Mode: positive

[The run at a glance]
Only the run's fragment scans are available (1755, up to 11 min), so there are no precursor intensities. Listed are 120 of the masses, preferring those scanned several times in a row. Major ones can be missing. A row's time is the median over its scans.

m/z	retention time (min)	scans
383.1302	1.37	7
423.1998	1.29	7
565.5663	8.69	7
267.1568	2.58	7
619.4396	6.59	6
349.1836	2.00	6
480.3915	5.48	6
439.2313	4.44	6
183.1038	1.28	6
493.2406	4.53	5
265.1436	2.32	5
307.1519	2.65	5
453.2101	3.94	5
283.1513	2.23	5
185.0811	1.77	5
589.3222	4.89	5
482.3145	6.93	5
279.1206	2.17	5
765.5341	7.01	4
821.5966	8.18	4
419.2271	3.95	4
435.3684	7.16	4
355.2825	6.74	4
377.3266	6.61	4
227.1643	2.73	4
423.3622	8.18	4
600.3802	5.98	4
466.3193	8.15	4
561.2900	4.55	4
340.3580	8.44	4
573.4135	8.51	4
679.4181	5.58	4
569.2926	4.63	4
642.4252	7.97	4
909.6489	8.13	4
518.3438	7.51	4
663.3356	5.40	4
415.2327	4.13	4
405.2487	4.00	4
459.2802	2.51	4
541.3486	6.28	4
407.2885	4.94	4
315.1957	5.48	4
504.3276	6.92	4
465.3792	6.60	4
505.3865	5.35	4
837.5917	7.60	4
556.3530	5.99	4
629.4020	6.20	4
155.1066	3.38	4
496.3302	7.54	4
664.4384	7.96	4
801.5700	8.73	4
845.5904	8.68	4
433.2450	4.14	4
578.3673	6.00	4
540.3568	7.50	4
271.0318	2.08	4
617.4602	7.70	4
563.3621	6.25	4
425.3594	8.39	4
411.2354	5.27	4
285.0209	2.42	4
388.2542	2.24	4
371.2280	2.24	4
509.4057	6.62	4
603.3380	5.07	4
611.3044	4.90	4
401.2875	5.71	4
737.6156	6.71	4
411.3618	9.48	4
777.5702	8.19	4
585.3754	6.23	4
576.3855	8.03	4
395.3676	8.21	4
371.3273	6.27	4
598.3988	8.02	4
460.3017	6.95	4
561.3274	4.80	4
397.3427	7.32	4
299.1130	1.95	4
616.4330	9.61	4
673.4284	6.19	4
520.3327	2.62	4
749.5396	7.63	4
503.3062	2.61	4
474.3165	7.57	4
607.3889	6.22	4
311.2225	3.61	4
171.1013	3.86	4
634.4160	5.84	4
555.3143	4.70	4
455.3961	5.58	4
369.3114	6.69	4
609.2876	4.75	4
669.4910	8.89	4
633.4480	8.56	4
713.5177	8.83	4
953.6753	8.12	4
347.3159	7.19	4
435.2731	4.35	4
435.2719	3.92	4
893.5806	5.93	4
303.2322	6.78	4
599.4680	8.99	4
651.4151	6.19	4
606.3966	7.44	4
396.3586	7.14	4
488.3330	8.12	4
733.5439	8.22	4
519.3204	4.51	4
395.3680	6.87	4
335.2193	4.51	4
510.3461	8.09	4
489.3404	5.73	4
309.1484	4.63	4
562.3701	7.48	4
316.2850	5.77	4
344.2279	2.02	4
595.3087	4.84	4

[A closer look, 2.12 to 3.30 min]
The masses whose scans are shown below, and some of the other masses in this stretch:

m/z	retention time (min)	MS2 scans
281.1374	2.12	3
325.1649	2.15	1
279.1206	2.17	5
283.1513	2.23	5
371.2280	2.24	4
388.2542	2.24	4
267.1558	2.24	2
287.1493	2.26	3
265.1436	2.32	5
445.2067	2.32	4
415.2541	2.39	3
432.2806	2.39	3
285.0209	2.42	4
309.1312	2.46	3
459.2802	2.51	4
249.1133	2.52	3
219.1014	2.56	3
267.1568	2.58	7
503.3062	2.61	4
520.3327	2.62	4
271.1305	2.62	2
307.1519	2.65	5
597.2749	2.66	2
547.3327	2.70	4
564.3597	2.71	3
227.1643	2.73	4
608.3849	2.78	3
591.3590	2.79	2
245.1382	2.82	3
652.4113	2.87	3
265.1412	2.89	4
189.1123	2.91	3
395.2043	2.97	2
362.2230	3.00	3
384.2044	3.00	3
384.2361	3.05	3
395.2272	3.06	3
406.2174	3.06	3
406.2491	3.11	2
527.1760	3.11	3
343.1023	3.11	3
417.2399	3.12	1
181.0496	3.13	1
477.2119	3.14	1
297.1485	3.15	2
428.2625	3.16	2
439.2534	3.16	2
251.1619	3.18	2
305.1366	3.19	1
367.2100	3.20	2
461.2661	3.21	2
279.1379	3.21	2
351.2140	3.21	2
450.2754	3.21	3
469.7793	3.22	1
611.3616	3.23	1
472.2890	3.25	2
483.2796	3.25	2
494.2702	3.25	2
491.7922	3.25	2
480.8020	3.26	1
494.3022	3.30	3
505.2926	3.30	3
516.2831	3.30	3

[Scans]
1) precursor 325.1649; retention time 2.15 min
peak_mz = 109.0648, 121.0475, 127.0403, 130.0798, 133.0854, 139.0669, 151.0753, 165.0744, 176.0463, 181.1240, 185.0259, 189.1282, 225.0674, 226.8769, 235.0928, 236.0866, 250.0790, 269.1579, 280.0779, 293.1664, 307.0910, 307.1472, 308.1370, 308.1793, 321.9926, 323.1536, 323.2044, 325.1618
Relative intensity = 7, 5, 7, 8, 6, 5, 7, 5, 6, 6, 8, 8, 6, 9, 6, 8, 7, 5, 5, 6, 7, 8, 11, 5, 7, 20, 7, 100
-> Losses from the precursor: NH3 to 308.1370. Small ions: 109.0648 C7H9O+.

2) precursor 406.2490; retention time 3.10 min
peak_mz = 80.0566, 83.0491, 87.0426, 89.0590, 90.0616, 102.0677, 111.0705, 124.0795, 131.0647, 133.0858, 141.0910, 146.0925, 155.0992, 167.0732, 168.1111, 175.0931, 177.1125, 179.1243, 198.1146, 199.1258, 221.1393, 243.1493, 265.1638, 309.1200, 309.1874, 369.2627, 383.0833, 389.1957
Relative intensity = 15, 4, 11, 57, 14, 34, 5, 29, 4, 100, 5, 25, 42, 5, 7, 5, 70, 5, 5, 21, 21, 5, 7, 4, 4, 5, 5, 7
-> Small ions: 141.0910 C8H13O2+, 133.0858 C6H13O3+, 89.0590 C4H9O2+. Often a marker: 133.0858 (polyethylene glycol unit), 89.0590 (polyethylene glycol unit); isomers are possible.

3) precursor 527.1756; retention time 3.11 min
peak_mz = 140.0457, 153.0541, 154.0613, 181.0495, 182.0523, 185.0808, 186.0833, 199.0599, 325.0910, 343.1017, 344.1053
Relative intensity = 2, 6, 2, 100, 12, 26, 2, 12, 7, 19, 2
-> [M+H]+ of C24H30O13; a weak lead is COc1cc(C(=O)OCC2OC(Oc3cc(OC)c(OC)c(OC)c3)C(O)C(O)C2O)cc(OC)c1O or something close to it. (p = 0.53). Likely class: Tannins.
Structure candidates for C24H30O13 [M+H]+, most likely first: COc1cc(C(=O)OCC2OC(Oc3cc(OC)c(OC)c(OC)c3)C(O)C(O)C2O)cc(OC)c1O, p=0.12; COc1cc(OC)c(OC2OC(COC(=O)c3cc(OC)c(O)c(OC)c3)C(O)C(O)C2O)c(OC)c1 (in silico), p=0.04; none of these, p=0.84
Fragment ions: 153.0541 = C8H9O3+; 181.0495 = C9H9O4+; 185.0808 = C9H13O4+; 199.0599 = C9H11O5+; 325.0910 = C15H17O8+; 343.1017 = C15H19O9+ loss of C9H12O4

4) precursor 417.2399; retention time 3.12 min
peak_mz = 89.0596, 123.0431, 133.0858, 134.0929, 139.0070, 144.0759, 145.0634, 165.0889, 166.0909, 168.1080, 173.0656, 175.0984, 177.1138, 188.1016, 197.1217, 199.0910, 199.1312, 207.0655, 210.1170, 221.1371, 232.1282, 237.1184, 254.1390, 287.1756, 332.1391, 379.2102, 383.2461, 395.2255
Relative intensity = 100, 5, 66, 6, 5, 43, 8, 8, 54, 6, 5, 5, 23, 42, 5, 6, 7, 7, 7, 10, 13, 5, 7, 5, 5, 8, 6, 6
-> Small ions: 144.0759 C5H10N3O2+, 133.0858 C6H13O3+, 89.0596 C4H9O2+. Often a marker: 133.0858 (polyethylene glycol unit), 89.0596 (polyethylene glycol unit); isomers are possible.

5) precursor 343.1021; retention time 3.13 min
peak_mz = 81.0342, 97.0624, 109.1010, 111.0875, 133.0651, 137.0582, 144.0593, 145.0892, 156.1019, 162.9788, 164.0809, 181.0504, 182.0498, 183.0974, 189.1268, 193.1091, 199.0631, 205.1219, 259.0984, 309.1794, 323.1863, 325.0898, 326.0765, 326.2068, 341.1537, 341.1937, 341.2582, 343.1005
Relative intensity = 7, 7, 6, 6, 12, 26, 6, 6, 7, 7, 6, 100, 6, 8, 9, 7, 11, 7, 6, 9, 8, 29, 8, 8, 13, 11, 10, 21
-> Best ion formula, uncertain: C15H19O9+.

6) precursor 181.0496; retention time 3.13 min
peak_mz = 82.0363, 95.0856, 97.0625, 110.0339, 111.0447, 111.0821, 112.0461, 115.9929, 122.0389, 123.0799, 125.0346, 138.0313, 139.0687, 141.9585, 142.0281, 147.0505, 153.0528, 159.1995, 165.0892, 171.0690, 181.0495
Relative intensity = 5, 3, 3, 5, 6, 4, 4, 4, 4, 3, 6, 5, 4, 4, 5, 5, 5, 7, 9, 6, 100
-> Best ion formula, uncertain: C9H9O4+. A better scan would help confirm this.

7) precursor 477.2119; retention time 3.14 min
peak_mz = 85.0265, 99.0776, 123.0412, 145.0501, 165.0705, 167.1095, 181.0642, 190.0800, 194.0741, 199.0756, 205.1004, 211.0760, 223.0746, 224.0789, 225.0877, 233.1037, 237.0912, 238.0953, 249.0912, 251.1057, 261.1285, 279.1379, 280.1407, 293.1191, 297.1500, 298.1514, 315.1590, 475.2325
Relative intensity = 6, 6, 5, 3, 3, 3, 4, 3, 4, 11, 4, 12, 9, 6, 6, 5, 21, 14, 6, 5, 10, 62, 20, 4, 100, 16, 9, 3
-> Composition C25H33O9+; not identified further. A better scan would help confirm this.

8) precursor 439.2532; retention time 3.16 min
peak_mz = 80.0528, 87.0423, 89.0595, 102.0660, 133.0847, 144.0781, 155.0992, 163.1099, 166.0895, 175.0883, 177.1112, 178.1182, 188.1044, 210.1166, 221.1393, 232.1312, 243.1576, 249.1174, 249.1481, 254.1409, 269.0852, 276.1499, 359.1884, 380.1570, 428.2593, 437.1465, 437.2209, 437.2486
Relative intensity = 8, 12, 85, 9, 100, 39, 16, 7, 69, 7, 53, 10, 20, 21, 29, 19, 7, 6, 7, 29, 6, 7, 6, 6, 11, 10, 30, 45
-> Small ions: 102.0660 C3H8N3O+, 89.0595 C4H9O2+. Often a marker: 89.0595 (polyethylene glycol unit); isomers are possible.

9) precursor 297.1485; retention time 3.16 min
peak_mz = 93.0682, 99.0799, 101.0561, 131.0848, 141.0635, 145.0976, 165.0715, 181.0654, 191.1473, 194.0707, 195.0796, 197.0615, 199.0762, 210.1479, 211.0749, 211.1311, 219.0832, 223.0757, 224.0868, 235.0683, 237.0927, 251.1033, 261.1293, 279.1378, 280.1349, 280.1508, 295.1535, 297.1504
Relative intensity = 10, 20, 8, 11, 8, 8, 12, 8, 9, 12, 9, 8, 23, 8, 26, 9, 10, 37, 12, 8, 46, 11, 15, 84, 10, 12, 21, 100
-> Losses from the precursor: H2O to 279.1378. Small ions: 131.0848 C10H11+.

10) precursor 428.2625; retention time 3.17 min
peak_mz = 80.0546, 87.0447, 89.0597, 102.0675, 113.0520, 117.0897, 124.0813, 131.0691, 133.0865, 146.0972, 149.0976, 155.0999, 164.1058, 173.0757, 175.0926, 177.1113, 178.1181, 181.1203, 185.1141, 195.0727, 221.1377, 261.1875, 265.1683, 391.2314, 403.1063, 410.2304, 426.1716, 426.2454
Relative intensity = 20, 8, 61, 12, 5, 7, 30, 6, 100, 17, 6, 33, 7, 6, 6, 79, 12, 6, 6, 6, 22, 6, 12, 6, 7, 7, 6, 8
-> Best ion formula, uncertain: C22H38NO7+. A better scan would help confirm this. (p = 0.81).
Fragment ions: 87.0447 = C4H7O2+; 89.0597 = C4H9O2+; 131.0691 = C6H11O3+; 133.0865 = C6H13O3+; 164.1058 = C10H14NO+; 177.1113 = C8H17O4+; 221.1377 = C10H21O5+

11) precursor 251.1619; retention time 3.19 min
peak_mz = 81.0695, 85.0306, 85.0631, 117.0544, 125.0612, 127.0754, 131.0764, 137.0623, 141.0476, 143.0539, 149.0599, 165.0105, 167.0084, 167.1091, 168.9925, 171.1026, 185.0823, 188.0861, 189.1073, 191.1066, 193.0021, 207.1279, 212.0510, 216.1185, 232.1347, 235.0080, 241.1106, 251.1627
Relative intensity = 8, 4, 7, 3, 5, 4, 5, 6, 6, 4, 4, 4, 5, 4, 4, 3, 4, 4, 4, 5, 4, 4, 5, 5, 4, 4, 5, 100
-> Best ion formula, uncertain: C13H24NaO3+. A better scan would help confirm this.

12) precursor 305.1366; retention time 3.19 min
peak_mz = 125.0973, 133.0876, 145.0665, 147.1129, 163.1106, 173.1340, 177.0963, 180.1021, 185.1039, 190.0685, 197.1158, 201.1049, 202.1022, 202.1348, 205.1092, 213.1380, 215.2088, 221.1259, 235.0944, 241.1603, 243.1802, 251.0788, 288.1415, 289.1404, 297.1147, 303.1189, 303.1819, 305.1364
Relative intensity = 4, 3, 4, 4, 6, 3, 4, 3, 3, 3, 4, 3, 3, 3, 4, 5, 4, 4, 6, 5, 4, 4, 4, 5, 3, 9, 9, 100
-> Best ion formula, uncertain: C15H22NaO5+.

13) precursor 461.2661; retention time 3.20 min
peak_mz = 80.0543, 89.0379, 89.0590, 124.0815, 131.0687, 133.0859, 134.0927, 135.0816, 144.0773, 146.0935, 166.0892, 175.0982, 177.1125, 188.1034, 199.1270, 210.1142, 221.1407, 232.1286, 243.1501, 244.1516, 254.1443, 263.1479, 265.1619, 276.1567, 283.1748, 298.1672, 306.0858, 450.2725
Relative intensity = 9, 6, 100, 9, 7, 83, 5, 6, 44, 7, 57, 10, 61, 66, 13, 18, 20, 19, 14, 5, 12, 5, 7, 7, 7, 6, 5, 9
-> Small ions: 133.0859 C6H13O3+, 89.0590 C4H9O2+, 89.0379 C7H5+. Often a marker: 133.0859 (polyethylene glycol unit), 89.0590 (polyethylene glycol unit); isomers are possible.

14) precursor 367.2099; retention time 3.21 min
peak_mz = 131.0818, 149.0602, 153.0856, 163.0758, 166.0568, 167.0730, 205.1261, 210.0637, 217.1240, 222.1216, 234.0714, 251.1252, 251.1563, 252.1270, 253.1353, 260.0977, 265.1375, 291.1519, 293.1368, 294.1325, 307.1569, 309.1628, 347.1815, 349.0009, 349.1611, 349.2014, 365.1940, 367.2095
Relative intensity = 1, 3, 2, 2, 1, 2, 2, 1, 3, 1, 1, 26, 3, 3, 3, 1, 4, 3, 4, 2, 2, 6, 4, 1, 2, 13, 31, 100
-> Composition C18H32NaO6+; not identified further. A better scan would help confirm this.

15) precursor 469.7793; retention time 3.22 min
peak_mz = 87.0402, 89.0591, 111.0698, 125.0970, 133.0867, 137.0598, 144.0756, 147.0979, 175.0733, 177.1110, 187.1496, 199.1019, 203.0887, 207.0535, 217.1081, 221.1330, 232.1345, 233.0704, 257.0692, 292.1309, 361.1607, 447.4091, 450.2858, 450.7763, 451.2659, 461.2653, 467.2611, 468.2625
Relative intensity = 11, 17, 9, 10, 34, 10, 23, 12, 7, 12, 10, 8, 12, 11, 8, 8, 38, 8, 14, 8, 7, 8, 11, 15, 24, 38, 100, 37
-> Small ions: 137.0598 C8H9O2+, 89.0591 C4H9O2+. Often a marker: 89.0591 (polyethylene glycol unit); isomers are possible.

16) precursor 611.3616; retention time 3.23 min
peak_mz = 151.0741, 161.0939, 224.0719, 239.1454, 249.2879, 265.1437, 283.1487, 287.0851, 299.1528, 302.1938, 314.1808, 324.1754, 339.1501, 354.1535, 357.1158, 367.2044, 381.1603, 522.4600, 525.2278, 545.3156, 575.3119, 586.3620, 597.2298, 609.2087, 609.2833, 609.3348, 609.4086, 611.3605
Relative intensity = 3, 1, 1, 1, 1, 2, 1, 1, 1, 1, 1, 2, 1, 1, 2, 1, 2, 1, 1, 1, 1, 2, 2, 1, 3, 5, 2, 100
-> Best ion formula, uncertain: C27H56NaO13+. Another ion of the same compound would help confirm this.

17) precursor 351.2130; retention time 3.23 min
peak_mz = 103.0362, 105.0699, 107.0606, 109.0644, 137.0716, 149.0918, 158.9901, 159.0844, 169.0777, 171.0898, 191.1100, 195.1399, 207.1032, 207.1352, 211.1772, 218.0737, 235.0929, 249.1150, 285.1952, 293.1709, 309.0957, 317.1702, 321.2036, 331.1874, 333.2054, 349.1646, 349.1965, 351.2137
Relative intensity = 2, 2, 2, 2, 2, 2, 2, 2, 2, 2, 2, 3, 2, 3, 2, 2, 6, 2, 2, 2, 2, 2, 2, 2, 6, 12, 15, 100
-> Small ions: 149.0918 C5H13N2O3+, 109.0644 C7H9O+, 107.0606 C6H7N2+, 105.0699 C8H9+.

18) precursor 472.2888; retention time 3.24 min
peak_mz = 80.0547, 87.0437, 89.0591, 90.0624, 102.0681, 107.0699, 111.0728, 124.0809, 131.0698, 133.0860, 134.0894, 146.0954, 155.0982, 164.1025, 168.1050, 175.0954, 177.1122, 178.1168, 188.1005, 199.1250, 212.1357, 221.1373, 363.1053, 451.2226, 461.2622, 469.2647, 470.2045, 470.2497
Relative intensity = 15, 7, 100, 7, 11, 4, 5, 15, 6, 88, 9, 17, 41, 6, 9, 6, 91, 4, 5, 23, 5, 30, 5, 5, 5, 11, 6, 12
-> Best ion formula, uncertain: C24H42NO8+. A better scan would help confirm this. (p = 0.70).
Fragment ions: 87.0437 = C4H7O2+; 89.0591 = C4H9O2+; 107.0699 = C4H11O3+; 131.0698 = C6H11O3+; 133.0860 = C6H13O3+; 146.0954 = C10H12N+; 175.0954 = C8H15O4+; 177.1122 = C8H17O4+; 221.1373 = C10H21O5+

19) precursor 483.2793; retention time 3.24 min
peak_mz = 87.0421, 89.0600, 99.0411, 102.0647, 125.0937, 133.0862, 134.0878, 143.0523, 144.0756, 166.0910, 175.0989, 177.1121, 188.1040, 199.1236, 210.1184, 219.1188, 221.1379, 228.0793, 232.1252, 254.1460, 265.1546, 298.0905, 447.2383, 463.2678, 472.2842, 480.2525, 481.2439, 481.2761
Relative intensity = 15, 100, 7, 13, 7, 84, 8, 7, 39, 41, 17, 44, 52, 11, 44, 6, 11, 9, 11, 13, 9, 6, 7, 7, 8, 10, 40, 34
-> Small ions: 133.0862 C6H13O3+, 89.0600 C4H9O2+. Often a marker: 133.0862 (polyethylene glycol unit), 89.0600 (polyethylene glycol unit); isomers are possible.

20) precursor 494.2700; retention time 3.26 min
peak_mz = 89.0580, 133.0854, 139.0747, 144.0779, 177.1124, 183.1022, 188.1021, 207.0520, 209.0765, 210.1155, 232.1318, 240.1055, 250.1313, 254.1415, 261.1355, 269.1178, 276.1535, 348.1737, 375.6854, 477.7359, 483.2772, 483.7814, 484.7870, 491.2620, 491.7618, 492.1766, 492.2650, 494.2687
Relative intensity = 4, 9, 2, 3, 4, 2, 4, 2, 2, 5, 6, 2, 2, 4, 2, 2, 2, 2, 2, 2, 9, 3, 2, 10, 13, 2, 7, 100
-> Best ion formula, uncertain: C24H41NNaO8+. Another ion of the same compound would help confirm this.

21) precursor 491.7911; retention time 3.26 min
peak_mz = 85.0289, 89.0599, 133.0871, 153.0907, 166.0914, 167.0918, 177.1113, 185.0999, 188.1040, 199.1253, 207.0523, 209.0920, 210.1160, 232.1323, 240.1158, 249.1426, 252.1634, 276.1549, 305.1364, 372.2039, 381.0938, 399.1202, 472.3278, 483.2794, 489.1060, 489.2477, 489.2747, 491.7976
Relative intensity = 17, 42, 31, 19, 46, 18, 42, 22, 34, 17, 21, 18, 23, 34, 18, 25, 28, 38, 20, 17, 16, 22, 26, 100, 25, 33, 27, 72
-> Small ions: 89.0599 C4H9O2+, 85.0289 C4H5O2+. Often a marker: 89.0599 (polyethylene glycol unit); isomers are possible.

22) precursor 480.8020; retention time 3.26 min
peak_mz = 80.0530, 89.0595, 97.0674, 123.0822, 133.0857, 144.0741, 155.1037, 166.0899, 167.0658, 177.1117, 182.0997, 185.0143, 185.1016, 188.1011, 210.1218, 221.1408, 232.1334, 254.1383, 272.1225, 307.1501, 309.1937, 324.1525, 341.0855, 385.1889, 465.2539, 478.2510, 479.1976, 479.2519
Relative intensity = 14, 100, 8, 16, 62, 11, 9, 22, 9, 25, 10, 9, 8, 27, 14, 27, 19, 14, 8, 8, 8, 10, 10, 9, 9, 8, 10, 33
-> Small ions: 133.0857 C6H13O3+, 89.0595 C4H9O2+. Often a marker: 133.0857 (polyethylene glycol unit), 89.0595 (polyethylene glycol unit); isomers are possible.

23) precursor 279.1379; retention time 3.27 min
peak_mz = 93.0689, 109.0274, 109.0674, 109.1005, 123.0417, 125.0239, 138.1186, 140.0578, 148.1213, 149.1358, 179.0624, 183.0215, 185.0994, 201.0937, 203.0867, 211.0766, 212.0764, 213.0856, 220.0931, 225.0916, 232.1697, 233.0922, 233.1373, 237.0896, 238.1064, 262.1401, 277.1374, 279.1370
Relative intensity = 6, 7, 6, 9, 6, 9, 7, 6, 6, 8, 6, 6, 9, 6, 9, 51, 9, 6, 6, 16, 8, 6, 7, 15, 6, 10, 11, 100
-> Losses from the precursor: C3H6 to 237.0896, C2H8NO4P to 138.1186. Small ions: 109.1005 C8H13+.

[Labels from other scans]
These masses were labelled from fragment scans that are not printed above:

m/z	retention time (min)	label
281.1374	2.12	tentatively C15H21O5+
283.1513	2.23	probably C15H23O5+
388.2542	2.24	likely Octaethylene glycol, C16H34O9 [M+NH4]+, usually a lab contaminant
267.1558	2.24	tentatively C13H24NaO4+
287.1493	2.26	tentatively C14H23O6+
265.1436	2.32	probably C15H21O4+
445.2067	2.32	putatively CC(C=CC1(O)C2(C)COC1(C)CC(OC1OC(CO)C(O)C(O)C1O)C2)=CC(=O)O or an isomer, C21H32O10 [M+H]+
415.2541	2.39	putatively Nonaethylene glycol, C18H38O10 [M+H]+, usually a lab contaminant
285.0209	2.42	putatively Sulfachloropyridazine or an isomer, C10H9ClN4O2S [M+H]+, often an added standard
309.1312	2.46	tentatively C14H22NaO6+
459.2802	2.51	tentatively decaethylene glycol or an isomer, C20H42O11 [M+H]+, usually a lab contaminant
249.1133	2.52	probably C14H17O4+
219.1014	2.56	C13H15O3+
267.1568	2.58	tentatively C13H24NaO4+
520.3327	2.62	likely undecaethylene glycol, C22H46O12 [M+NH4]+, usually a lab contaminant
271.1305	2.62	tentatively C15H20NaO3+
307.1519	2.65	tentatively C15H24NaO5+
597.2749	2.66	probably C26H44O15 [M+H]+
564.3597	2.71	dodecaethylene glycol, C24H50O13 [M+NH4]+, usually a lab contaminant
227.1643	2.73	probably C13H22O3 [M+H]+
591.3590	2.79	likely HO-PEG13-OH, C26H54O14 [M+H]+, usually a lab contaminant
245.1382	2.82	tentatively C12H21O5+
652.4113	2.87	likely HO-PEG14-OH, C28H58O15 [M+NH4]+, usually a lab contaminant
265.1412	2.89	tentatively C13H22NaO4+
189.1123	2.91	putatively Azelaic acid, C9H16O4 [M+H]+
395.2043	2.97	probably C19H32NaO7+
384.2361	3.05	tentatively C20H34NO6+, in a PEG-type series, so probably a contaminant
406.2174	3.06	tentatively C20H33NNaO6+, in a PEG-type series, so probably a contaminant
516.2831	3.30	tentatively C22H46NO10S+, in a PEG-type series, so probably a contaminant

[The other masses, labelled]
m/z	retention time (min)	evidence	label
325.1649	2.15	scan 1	unknown
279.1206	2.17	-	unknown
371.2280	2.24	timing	probably [M+H]+ of the molecule that gives 388.2542 (likely Octaethylene glycol), usually a lab contaminant
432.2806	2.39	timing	probably [M+NH4]+ of the molecule that gives 415.2541 (putatively Nonaethylene glycol), usually a lab contaminant
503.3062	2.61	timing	probably [M+H]+ of the molecule that gives 520.3327 (likely undecaethylene glycol), usually a lab contaminant
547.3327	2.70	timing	probably [M+H]+ of the molecule that gives 564.3597 (dodecaethylene glycol), usually a lab contaminant
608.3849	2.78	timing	probably [M+NH4]+ of the molecule that gives 591.3590 (likely HO-PEG13-OH), usually a lab contaminant
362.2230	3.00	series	likely a PEG-type polymer or detergent, in a series 44.026 Da apart in neutral mass
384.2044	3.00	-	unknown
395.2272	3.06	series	likely a PEG-type polymer or detergent, in a series 44.026 Da apart in neutral mass
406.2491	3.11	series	likely a PEG-type polymer or detergent, in a series 44.026 Da apart in neutral mass
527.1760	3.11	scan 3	tentatively COc1cc(C(=O)OCC2OC(Oc3cc(OC)c(OC)c(OC)c3)C(O)C(O)C2O)cc(OC)c1O or an isomer, C24H30O13 [M+H]+
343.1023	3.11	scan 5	tentatively C15H19O9+
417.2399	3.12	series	likely a PEG-type polymer or detergent, in a series 44.026 Da apart in neutral mass
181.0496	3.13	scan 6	tentatively C9H9O4+
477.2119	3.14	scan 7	probably C25H33O9+
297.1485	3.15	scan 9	unknown
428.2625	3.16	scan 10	tentatively C22H38NO7+, in a PEG-type series, so probably a contaminant
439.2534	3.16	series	likely a PEG-type polymer or detergent, in a series 44.026 Da apart in neutral mass
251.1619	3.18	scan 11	tentatively C13H24NaO3+
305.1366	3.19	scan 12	tentatively C15H22NaO5+
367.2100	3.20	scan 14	probably C18H32NaO6+
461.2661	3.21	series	likely a PEG-type polymer or detergent, in a series 44.026 Da apart in neutral mass
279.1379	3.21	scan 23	unknown
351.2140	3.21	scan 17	unknown
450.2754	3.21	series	likely a PEG-type polymer or detergent, in a series 44.026 Da apart in neutral mass
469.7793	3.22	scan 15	unknown
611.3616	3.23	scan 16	tentatively C27H56NaO13+
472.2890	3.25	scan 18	tentatively C24H42NO8+, in a PEG-type series, so probably a contaminant
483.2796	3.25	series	likely a PEG-type polymer or detergent, in a series 44.026 Da apart in neutral mass
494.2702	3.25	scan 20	tentatively C24H41NNaO8+, in a PEG-type series, so probably a contaminant
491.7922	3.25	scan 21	unknown
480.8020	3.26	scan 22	unknown
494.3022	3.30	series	likely a PEG-type polymer or detergent, in a series 44.026 Da apart in neutral mass
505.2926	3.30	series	likely a PEG-type polymer or detergent, in a series 44.026 Da apart in neutral mass

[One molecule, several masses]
- At 2.24 min, 2 masses probably come from one molecule, likely Octaethylene glycol (C16H34O9), usually a lab contaminant: 388.2542 [M+NH4]+ and 371.2280 [M+H]+.
- At 2.39 min, 2 masses probably come from one molecule, putatively Nonaethylene glycol (C18H38O10), usually a lab contaminant: 415.2541 [M+H]+ and 432.2806 [M+NH4]+.
- At 2.62 min, 2 masses probably come from one molecule, likely undecaethylene glycol (C22H46O12), usually a lab contaminant: 520.3327 [M+NH4]+ and 503.3062 [M+H]+.
- At 2.71 min, 2 masses probably come from one molecule, dodecaethylene glycol (C24H50O13), usually a lab contaminant: 564.3597 [M+NH4]+ and 547.3327 [M+H]+.
- At 2.79 min, 2 masses probably come from one molecule, likely HO-PEG13-OH (C26H54O14), usually a lab contaminant: 591.3590 [M+H]+ and 608.3849 [M+NH4]+.